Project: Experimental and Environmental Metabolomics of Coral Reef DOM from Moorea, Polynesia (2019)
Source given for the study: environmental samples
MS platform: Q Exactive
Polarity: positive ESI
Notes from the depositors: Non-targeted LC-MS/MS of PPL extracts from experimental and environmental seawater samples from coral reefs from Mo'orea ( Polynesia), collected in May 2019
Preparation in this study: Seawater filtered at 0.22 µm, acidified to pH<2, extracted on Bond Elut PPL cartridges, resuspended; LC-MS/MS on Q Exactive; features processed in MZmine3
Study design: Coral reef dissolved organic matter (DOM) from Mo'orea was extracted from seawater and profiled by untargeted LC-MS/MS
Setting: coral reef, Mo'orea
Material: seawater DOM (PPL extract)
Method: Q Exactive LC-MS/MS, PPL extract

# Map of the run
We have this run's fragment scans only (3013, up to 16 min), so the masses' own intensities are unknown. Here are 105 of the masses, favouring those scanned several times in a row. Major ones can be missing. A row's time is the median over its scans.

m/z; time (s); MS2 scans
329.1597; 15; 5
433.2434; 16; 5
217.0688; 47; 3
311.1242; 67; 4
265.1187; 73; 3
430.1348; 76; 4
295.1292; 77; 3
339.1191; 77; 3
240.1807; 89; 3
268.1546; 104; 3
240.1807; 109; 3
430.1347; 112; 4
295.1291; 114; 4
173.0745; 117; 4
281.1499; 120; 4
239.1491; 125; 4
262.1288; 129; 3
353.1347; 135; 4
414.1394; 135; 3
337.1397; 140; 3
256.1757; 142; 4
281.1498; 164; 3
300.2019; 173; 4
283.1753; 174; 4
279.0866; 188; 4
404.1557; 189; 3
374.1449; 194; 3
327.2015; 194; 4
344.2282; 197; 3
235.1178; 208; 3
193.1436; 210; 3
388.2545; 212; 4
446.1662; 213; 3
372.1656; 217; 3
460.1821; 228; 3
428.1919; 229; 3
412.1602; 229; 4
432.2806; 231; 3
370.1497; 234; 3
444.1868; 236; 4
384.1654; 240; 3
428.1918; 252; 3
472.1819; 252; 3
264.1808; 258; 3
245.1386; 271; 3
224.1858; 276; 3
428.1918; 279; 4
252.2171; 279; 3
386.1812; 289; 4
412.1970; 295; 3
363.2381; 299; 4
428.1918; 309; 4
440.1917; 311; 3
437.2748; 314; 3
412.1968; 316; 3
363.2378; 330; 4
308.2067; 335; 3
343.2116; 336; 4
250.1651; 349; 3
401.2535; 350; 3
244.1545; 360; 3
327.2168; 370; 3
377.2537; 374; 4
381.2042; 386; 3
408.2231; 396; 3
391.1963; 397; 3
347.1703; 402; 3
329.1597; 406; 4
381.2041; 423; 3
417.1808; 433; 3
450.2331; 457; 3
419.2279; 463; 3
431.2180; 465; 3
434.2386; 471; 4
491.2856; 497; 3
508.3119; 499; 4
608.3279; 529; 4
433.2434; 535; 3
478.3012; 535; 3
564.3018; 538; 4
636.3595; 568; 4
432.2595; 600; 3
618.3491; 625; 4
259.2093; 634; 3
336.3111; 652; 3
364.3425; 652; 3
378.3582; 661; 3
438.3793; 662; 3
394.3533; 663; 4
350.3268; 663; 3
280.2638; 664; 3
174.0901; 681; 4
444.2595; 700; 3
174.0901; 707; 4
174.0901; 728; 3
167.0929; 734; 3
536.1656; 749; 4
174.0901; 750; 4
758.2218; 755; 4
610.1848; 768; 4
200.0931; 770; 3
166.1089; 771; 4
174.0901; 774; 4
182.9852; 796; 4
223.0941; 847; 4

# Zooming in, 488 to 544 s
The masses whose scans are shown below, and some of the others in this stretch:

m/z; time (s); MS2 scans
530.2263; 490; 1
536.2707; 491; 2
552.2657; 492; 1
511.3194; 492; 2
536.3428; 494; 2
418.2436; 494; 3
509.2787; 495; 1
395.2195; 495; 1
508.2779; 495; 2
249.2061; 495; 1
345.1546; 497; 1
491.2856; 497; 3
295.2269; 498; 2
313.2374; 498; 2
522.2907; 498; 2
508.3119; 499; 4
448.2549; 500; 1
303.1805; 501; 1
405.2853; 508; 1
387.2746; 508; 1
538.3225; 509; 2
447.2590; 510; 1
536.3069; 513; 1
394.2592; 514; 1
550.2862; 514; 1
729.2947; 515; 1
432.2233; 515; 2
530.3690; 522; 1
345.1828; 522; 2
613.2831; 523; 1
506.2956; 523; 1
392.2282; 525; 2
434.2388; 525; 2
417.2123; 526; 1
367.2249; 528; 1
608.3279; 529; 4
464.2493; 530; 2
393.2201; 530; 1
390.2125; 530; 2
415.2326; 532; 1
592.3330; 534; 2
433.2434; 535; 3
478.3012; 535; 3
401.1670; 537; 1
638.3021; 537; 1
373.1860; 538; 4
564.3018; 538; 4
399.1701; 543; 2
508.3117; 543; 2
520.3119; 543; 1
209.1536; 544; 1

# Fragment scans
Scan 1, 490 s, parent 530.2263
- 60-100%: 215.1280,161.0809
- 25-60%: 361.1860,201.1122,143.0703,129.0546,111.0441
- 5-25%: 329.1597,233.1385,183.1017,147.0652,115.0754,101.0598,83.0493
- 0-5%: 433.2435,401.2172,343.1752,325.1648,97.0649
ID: Tentative composition C21H40NO12S+. (p = 0.58).
Annotated peaks: 83.0493 = C5H7O+; 101.0598 = C5H9O2+; 111.0441 = C6H7O2+; 115.0754 = C6H11O2+; 143.0703 = C7H11O3+; 161.0809 = C7H13O4+; 183.1017 = C10H15O3+; 201.1122 = C10H17O4+; 215.1280 = C11H19O4+; 233.1385 = C11H21O5+; 329.1597 = C16H25O7+; 343.1752 = C17H27O7+; 361.1860 = C17H29O8+; 401.2172 = C20H33O8+

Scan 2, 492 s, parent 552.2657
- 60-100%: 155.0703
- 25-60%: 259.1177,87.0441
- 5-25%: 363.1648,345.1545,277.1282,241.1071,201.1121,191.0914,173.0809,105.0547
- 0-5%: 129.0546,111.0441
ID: Likely CC(O)CC(=O)OC(C)CC(=O)OC(C)CC(=O)OC(C)CC(=O)OC(C)CC(=O)OC(C)CC(=O)O (C24H38O13, [M+NH4]+). (p = 0.76).
Chance of each structure for C24H38O13 [M+NH4]+: 0.76 CC(O)CC(=O)OC(C)CC(=O)OC(C)CC(=O)OC(C)CC(=O)OC(C)CC(=O)OC(C)CC(=O)O; 0.24 none of these
Annotated peaks: 87.0441 = C4H7O2+; 105.0547 = C4H9O3+; 155.0703 = C8H11O3+; 173.0809 = C8H13O4+; 191.0914 = C8H15O5+; 201.1121 = C10H17O4+; 241.1071 = C12H17O5+; 259.1177 = C12H19O6+; 277.1282 = C12H21O7+; 345.1545 = C16H25O8+; 363.1648 = C16H27O9+

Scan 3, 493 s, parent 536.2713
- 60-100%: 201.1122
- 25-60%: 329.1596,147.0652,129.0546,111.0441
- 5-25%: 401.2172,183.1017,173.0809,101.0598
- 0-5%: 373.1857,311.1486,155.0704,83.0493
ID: C24H42NO12+; most likely C24H38O12 as [M+NH4]+. No structure assigned. (p = 1.00). Class: Carboxylic acids and derivatives.
Annotated peaks: 101.0598 = C5H9O2+; 111.0441 = C6H7O2+; 155.0704 = C8H11O3+; 173.0809 = C8H13O4+; 183.1017 = C10H15O3+; 201.1122 = C10H17O4+; 311.1486 = C16H23O6+; 329.1596 = C16H25O7+; 373.1857 = C18H29O8+; 401.2172 = C20H33O8+

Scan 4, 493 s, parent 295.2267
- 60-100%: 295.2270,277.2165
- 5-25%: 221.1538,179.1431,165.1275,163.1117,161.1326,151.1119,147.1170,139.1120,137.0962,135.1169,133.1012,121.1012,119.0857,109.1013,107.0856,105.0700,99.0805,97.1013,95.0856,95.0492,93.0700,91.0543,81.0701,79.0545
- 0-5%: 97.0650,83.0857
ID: Ion formula C18H31O3+; adduct and structure open. (p = 1.00).
Annotated peaks: 79.0545 = C6H7+; 81.0701 = C6H9+; 83.0857 = C6H11+; 91.0543 = C7H7+; 93.0700 = C7H9+; 95.0492 = C6H7O+; 95.0856 = C7H11+; 97.0650 = C6H9O+; 97.1013 = C7H13+; 99.0805 = C6H11O+; 105.0700 = C8H9+; 107.0856 = C8H11+; 109.1013 = C8H13+; 119.0857 = C9H11+; 121.1012 = C9H13+; 133.1012 = C10H13+; 135.1169 = C10H15+; 137.0962 = C9H13O+; 139.1120 = C9H15O+; 147.1170 = C11H15+; 151.1119 = C10H15O+; 161.1326 = C12H17+; 163.1117 = C11H15O+; 165.1275 = C11H17O+; 179.1431 = C12H19O+; 221.1538 = C14H21O2+ loss of C4H10O; 277.2165 = C18H29O2+ loss of H2O; 295.2270 = C18H31O3+ (precursor)

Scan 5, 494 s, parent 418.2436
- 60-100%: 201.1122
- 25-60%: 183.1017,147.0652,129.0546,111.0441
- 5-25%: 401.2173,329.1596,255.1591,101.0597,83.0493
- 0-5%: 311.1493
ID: Tentative: (AA-BD)2 cylic (C20H32O8, [M+NH4]+), O=C1CCCCC(=O)OCCCCOC(=O)CCCCC(=O)OCCCCO1, or a close isomer.
Annotated peaks: 83.0493 = C5H7O+; 101.0597 = C5H9O2+; 111.0441 = C6H7O2+; 183.1017 = C10H15O3+; 201.1122 = C10H17O4+; 255.1591 = C14H23O4+; 401.2173 = C20H33O8+ loss of NH3

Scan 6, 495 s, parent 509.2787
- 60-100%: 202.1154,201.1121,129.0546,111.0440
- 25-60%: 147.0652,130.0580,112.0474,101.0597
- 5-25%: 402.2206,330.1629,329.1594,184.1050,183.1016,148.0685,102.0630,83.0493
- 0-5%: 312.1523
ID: C23H42NO11+; most likely C23H38O11 as [M+NH4]+. No structure assigned. The selected precursor is its M+1 isotope peak. (p = 0.87)

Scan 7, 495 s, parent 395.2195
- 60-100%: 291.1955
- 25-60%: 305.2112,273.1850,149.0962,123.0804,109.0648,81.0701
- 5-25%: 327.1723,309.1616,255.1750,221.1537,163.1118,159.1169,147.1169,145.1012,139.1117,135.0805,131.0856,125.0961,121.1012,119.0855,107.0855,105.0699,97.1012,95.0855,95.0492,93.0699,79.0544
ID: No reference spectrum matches. Ranked ion formulas (unconfirmed): C23H32NaO4+ 0.13. Low-mass fragments fit 163.1118 C11H15O+, 159.1169 C12H15+, 149.0962 C10H13O+, 147.1169 C11H15+, 145.1012 C11H13+, 139.1117 C9H15O+, 135.0805 C9H11O+, 131.0856 C10H11+, 125.0961 C8H13O+, 123.0804 C8H11O+, 121.1012 C9H13+, 119.0855 C9H11+, 109.0648 C7H9O+, 107.0855 C8H11+, 105.0699 C8H9+, 97.1012 C7H13+, 95.0855 C7H11+, 95.0492 C6H7O+, 93.0699 C7H9+, 81.0701 C6H9+, 79.0544 C6H7+.

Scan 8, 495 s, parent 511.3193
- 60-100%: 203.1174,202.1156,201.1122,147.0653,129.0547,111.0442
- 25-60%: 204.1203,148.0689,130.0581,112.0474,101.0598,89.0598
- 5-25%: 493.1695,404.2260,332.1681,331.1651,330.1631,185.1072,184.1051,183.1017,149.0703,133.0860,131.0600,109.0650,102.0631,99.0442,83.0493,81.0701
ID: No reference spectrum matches. No confident formula. Low-mass fragments fit 133.0860 C6H13O3+, 111.0442 C6H7O2+, 109.0650 C7H9O+, 101.0598 C5H9O2+, 99.0442 C5H7O2+, 89.0598 C4H9O2+, 83.0493 C5H7O+, 81.0701 C6H9+.

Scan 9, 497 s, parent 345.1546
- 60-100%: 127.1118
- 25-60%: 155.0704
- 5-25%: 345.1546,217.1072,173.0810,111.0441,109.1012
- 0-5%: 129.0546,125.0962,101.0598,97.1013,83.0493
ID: Ion formula C16H25O8+; adduct and structure open. (p = 0.94).
Annotated peaks: 83.0493 = C5H7O+; 101.0598 = C5H9O2+; 109.1012 = C8H13+; 111.0441 = C6H7O2+; 125.0962 = C8H13O+; 127.1118 = C8H15O+; 155.0704 = C8H11O3+; 173.0810 = C8H13O4+; 217.1072 = C10H17O5+; 345.1546 = C16H25O8+ (precursor)

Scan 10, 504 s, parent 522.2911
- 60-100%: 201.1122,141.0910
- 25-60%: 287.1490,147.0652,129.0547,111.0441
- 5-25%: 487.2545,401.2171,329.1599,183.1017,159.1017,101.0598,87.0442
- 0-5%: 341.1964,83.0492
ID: C24H44NO11+; most likely C24H40O11 as [M+NH4]+. No structure assigned. (p = 0.84).
Annotated peaks: 83.0492 = C5H7O+; 87.0442 = C4H7O2+; 101.0598 = C5H9O2+; 111.0441 = C6H7O2+; 141.0910 = C8H13O2+; 159.1017 = C8H15O3+; 183.1017 = C10H15O3+; 201.1122 = C10H17O4+; 287.1490 = C14H23O6+; 329.1599 = C16H25O7+; 341.1964 = C18H29O6+; 401.2171 = C20H33O8+; 487.2545 = C24H39O10+ loss of H2O + NH3

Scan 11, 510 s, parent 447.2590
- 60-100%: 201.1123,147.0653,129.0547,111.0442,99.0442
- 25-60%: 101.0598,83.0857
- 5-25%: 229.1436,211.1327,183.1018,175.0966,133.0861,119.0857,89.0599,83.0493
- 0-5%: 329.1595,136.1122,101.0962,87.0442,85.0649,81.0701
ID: C22H39O9+; most likely C22H38O9 as [M+H]+. No structure assigned. (p = 0.84).
Annotated peaks: 83.0493 = C5H7O+; 83.0857 = C6H11+; 85.0649 = C5H9O+; 89.0599 = C4H9O2+; 99.0442 = C5H7O2+; 101.0598 = C5H9O2+; 111.0442 = C6H7O2+; 119.0857 = C9H11+; 133.0861 = C6H13O3+; 175.0966 = C8H15O4+; 183.1018 = C10H15O3+; 201.1123 = C10H17O4+; 211.1327 = C12H19O3+; 229.1436 = C12H21O4+; 329.1595 = C16H25O7+

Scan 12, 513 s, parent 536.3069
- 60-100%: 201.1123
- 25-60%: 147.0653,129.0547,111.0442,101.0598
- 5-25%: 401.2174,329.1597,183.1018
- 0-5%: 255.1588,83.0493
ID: C25H46NO11+; most likely C25H42O11 as [M+NH4]+. No structure assigned. (p = 0.99).
Annotated peaks: 83.0493 = C5H7O+; 101.0598 = C5H9O2+; 111.0442 = C6H7O2+; 183.1018 = C10H15O3+; 201.1123 = C10H17O4+; 329.1597 = C16H25O7+; 401.2174 = C20H33O8+

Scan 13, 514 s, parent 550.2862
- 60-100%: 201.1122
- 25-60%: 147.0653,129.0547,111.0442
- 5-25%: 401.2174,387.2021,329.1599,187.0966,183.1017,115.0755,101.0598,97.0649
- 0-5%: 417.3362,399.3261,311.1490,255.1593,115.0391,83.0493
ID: C25H44NO12+; most likely C25H40O12 as [M+NH4]+. No structure assigned. (p = 0.98).
Annotated peaks: 97.0649 = C6H9O+; 101.0598 = C5H9O2+; 111.0442 = C6H7O2+; 115.0391 = C5H7O3+; 115.0755 = C6H11O2+; 183.1017 = C10H15O3+; 187.0966 = C9H15O4+; 201.1122 = C10H17O4+; 255.1593 = C14H23O4+; 329.1599 = C16H25O7+; 387.2021 = C19H31O8+; 401.2174 = C20H33O8+

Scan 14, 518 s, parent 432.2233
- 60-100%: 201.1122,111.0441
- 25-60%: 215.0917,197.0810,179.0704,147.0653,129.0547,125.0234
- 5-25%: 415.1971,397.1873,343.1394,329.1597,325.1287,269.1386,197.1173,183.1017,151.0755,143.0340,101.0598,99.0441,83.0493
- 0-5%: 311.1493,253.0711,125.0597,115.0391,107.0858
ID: C20H34NO9+; most likely C20H30O9 as [M+NH4]+. No structure assigned. (p = 0.99).
Annotated peaks: 83.0493 = C5H7O+; 99.0441 = C5H7O2+; 101.0598 = C5H9O2+; 111.0441 = C6H7O2+; 125.0234 = C6H5O3+; 125.0597 = C7H9O2+; 143.0340 = C6H7O4+; 151.0755 = C9H11O2+; 179.0704 = C10H11O3+; 183.1017 = C10H15O3+; 197.0810 = C10H13O4+; 197.1173 = C11H17O3+; 201.1122 = C10H17O4+; 215.0917 = C10H15O5+; 269.1386 = C14H21O5+; 329.1597 = C16H25O7+; 343.1394 = C16H23O8+ loss of C4H11NO; 397.1873 = C20H29O8+ loss of H2O + NH3; 415.1971 = C20H31O9+ loss of NH3

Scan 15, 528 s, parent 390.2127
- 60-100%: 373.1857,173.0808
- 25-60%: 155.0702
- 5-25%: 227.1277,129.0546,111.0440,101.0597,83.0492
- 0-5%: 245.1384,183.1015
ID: C18H32NO8+; most likely C18H28O8 as [M+NH4]+. No structure assigned. (p = 1.00).
Chance of each structure for C18H28O8 [M+NH4]+: 0.11 O=C1CCCCC(=O)OCCOC(=O)CCCCC(=O)OCCCCO1 (in silico); 0.89 none of these
Annotated peaks: 83.0492 = C5H7O+; 101.0597 = C5H9O2+; 111.0440 = C6H7O2+; 155.0702 = C8H11O3+; 173.0808 = C8H13O4+; 227.1277 = C12H19O4+; 245.1384 = C12H21O5+; 373.1857 = C18H29O8+ loss of NH3

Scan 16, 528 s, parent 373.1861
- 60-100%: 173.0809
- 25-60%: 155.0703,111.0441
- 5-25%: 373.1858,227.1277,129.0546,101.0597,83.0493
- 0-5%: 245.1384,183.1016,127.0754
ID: Ion formula C18H29O8+; adduct and structure open. (p = 0.92).
Annotated peaks: 83.0493 = C5H7O+; 101.0597 = C5H9O2+; 111.0441 = C6H7O2+; 155.0703 = C8H11O3+; 173.0809 = C8H13O4+; 227.1277 = C12H19O4+; 245.1384 = C12H21O5+; 373.1858 = C18H29O8+ (precursor)

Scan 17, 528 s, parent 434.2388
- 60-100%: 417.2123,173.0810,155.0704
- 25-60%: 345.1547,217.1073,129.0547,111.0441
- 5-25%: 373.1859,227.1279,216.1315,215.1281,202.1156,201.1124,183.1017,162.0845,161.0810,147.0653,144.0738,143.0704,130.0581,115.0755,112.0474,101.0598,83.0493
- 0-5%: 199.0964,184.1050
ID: C20H36NO9+; most likely C20H32O9 as [M+NH4]+. No structure assigned. (p = 0.97).
Annotated peaks: 83.0493 = C5H7O+; 101.0598 = C5H9O2+; 111.0441 = C6H7O2+; 115.0755 = C6H11O2+; 143.0704 = C7H11O3+; 155.0704 = C8H11O3+; 161.0810 = C7H13O4+; 173.0810 = C8H13O4+; 183.1017 = C10H15O3+; 199.0964 = C10H15O4+; 201.1124 = C10H17O4+; 215.1281 = C11H19O4+; 217.1073 = C10H17O5+; 227.1279 = C12H19O4+; 345.1547 = C16H25O8+ loss of C4H11NO; 373.1859 = C18H29O8+ loss of C2H7NO; 417.2123 = C20H33O9+ loss of NH3

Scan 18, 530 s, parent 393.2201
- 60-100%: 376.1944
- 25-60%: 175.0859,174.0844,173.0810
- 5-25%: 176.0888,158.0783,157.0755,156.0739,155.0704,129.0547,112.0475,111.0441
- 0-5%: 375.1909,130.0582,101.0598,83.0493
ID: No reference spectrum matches. No confident formula. Precursor loses NH3 to 376.1944. Low-mass fragments fit 173.0810 C8H13O4+, 155.0704 C8H11O3+, 111.0441 C6H7O2+.

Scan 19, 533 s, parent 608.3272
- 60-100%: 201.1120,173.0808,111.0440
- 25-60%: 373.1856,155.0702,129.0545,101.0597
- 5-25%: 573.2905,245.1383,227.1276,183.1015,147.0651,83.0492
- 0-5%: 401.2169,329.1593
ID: C28H50NO13+; most likely C28H46O13 as [M+NH4]+. No structure assigned. (p = 0.98).
Chance of each structure for C28H46O13 [M+NH4]+: 0.19 O=C(O)CCCCC(=O)OCCCCOC(=O)CCCCC(=O)OCCCCOC(=O)CCCCC(=O)OCCO (in silico); 0.81 none of these
Annotated peaks: 83.0492 = C5H7O+; 101.0597 = C5H9O2+; 111.0440 = C6H7O2+; 155.0702 = C8H11O3+; 173.0808 = C8H13O4+; 183.1015 = C10H15O3+; 201.1120 = C10H17O4+; 227.1276 = C12H19O4+; 245.1383 = C12H21O5+; 373.1856 = C18H29O8+; 401.2169 = C20H33O8+; 573.2905 = C28H45O12+ loss of H2O + NH3

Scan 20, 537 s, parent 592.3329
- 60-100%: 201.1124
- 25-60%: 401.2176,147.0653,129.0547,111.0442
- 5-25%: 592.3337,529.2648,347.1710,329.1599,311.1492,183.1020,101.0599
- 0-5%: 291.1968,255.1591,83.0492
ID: C28H50NO12+; most likely C28H46O12 as [M+NH4]+. No structure assigned. (p = 0.90). Class: Carboxylic acids and derivatives.
Annotated peaks: 101.0599 = C5H9O2+; 111.0442 = C6H7O2+; 183.1020 = C10H15O3+; 201.1124 = C10H17O4+; 311.1492 = C16H23O6+; 329.1599 = C16H25O7+; 347.1710 = C16H27O8+; 401.2176 = C20H33O8+; 529.2648 = C26H41O11+; 592.3337 = C28H50NO12+ (precursor)

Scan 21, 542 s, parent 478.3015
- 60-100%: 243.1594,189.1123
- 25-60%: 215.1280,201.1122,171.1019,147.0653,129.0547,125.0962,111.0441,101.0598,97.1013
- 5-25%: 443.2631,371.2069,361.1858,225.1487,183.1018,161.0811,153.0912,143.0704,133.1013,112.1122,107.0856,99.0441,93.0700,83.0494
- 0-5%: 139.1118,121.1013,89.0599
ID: Ion formula C23H44NO9+; adduct and structure open. (p = 0.98).
Annotated peaks: 83.0494 = C5H7O+; 89.0599 = C4H9O2+; 93.0700 = C7H9+; 97.1013 = C7H13+; 99.0441 = C5H7O2+; 101.0598 = C5H9O2+; 107.0856 = C8H11+; 111.0441 = C6H7O2+; 121.1013 = C9H13+; 125.0962 = C8H13O+; 133.1013 = C10H13+; 139.1118 = C9H15O+; 143.0704 = C7H11O3+; 153.0912 = C9H13O2+; 161.0811 = C7H13O4+; 171.1019 = C9H15O3+; 183.1018 = C10H15O3+; 189.1123 = C9H17O4+; 201.1122 = C10H17O4+; 215.1280 = C11H19O4+; 225.1487 = C13H21O3+; 243.1594 = C13H23O4+; 361.1858 = C17H29O8+; 443.2631 = C23H39O8+ loss of H2O + NH3

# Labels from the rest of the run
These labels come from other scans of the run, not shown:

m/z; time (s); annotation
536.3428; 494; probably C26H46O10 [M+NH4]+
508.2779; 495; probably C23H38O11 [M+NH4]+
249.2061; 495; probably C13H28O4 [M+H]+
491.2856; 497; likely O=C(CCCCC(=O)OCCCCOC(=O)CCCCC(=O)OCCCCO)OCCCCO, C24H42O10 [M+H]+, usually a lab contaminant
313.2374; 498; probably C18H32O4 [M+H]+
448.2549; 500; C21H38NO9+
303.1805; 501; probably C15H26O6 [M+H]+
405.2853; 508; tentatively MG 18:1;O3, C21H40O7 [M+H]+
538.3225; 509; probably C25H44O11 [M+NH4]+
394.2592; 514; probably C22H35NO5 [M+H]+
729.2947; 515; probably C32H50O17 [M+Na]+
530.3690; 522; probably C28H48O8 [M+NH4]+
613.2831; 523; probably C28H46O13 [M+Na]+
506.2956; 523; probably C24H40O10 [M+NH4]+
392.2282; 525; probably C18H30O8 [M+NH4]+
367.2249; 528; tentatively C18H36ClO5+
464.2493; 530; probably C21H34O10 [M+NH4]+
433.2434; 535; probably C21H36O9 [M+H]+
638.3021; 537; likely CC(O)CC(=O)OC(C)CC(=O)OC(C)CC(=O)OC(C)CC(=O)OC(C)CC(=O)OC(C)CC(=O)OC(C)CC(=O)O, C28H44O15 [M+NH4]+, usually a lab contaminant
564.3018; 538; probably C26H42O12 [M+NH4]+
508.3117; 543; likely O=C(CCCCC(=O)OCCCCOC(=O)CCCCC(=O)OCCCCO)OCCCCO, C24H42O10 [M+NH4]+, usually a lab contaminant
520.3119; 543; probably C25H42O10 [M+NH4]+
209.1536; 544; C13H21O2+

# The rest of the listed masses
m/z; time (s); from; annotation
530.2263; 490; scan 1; tentatively C21H40NO12S+
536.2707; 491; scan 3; probably C24H38O12 [M+NH4]+
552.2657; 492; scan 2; likely CC(O)CC(=O)OC(C)CC(=O)OC(C)CC(=O)OC(C)CC(=O)OC(C)CC(=O)OC(C)CC(=O)O, C24H38O13 [M+NH4]+, usually a lab contaminant
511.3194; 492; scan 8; unknown
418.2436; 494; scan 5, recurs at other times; tentatively (AA-BD)2 cylic or an isomer, C20H32O8 [M+NH4]+, usually a lab contaminant (perhaps background, or a peak's tail)
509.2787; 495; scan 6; perhaps an isotope peak of C23H42NO11+
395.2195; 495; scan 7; unknown
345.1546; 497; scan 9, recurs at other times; C16H25O8+ (perhaps background, or a peak's tail)
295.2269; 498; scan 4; C18H31O3+
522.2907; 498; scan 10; probably C24H40O11 [M+NH4]+
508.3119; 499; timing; probably [M+NH4]+ of the molecule that gives 491.2856 (C24H42O10), usually a lab contaminant
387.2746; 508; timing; probably [M+H-H2O]+ of the molecule that gives 405.2853 (tentatively MG 18:1;O3)
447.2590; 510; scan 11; probably C22H38O9 [M+H]+
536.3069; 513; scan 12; probably C25H42O11 [M+NH4]+
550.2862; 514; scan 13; probably C25H40O12 [M+NH4]+
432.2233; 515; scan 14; probably C20H30O9 [M+NH4]+
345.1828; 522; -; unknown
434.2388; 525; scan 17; probably C20H32O9 [M+NH4]+
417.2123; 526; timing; probably [M+H]+ of the molecule that gives 434.2388 (C20H32O9)
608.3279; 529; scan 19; probably C28H46O13 [M+NH4]+
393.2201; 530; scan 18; unknown
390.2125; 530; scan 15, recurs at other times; probably C18H28O8 [M+NH4]+ (perhaps background, or a peak's tail)
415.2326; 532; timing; probably [M+H-H2O]+ of the molecule that gives 433.2434 (C21H36O9)
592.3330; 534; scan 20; probably C28H46O12 [M+NH4]+
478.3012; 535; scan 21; C23H44NO9+
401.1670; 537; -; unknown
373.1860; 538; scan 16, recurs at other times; C18H29O8+ (perhaps background, or a peak's tail)
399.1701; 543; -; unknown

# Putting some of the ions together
- At 497 s, 2 masses probably come from one molecule, likely O=C(CCCCC(=O)OCCCCOC(=O)CCCCC(=O)OCCCCO)OCCCCO (C24H42O10), usually a lab contaminant: 491.2856 [M+H]+ and 508.3119 [M+NH4]+.
- At 508 s, 2 masses probably come from one molecule, tentatively MG 18:1;O3 (C21H40O7): 405.2853 [M+H]+ and 387.2746 [M+H-H2O]+.
- At 525 s, 2 masses probably come from one molecule, C20H32O9: 434.2388 [M+NH4]+ and 417.2123 [M+H]+.
- At 535 s, 2 masses probably come from one molecule, C21H36O9: 433.2434 [M+H]+ and 415.2326 [M+H-H2O]+.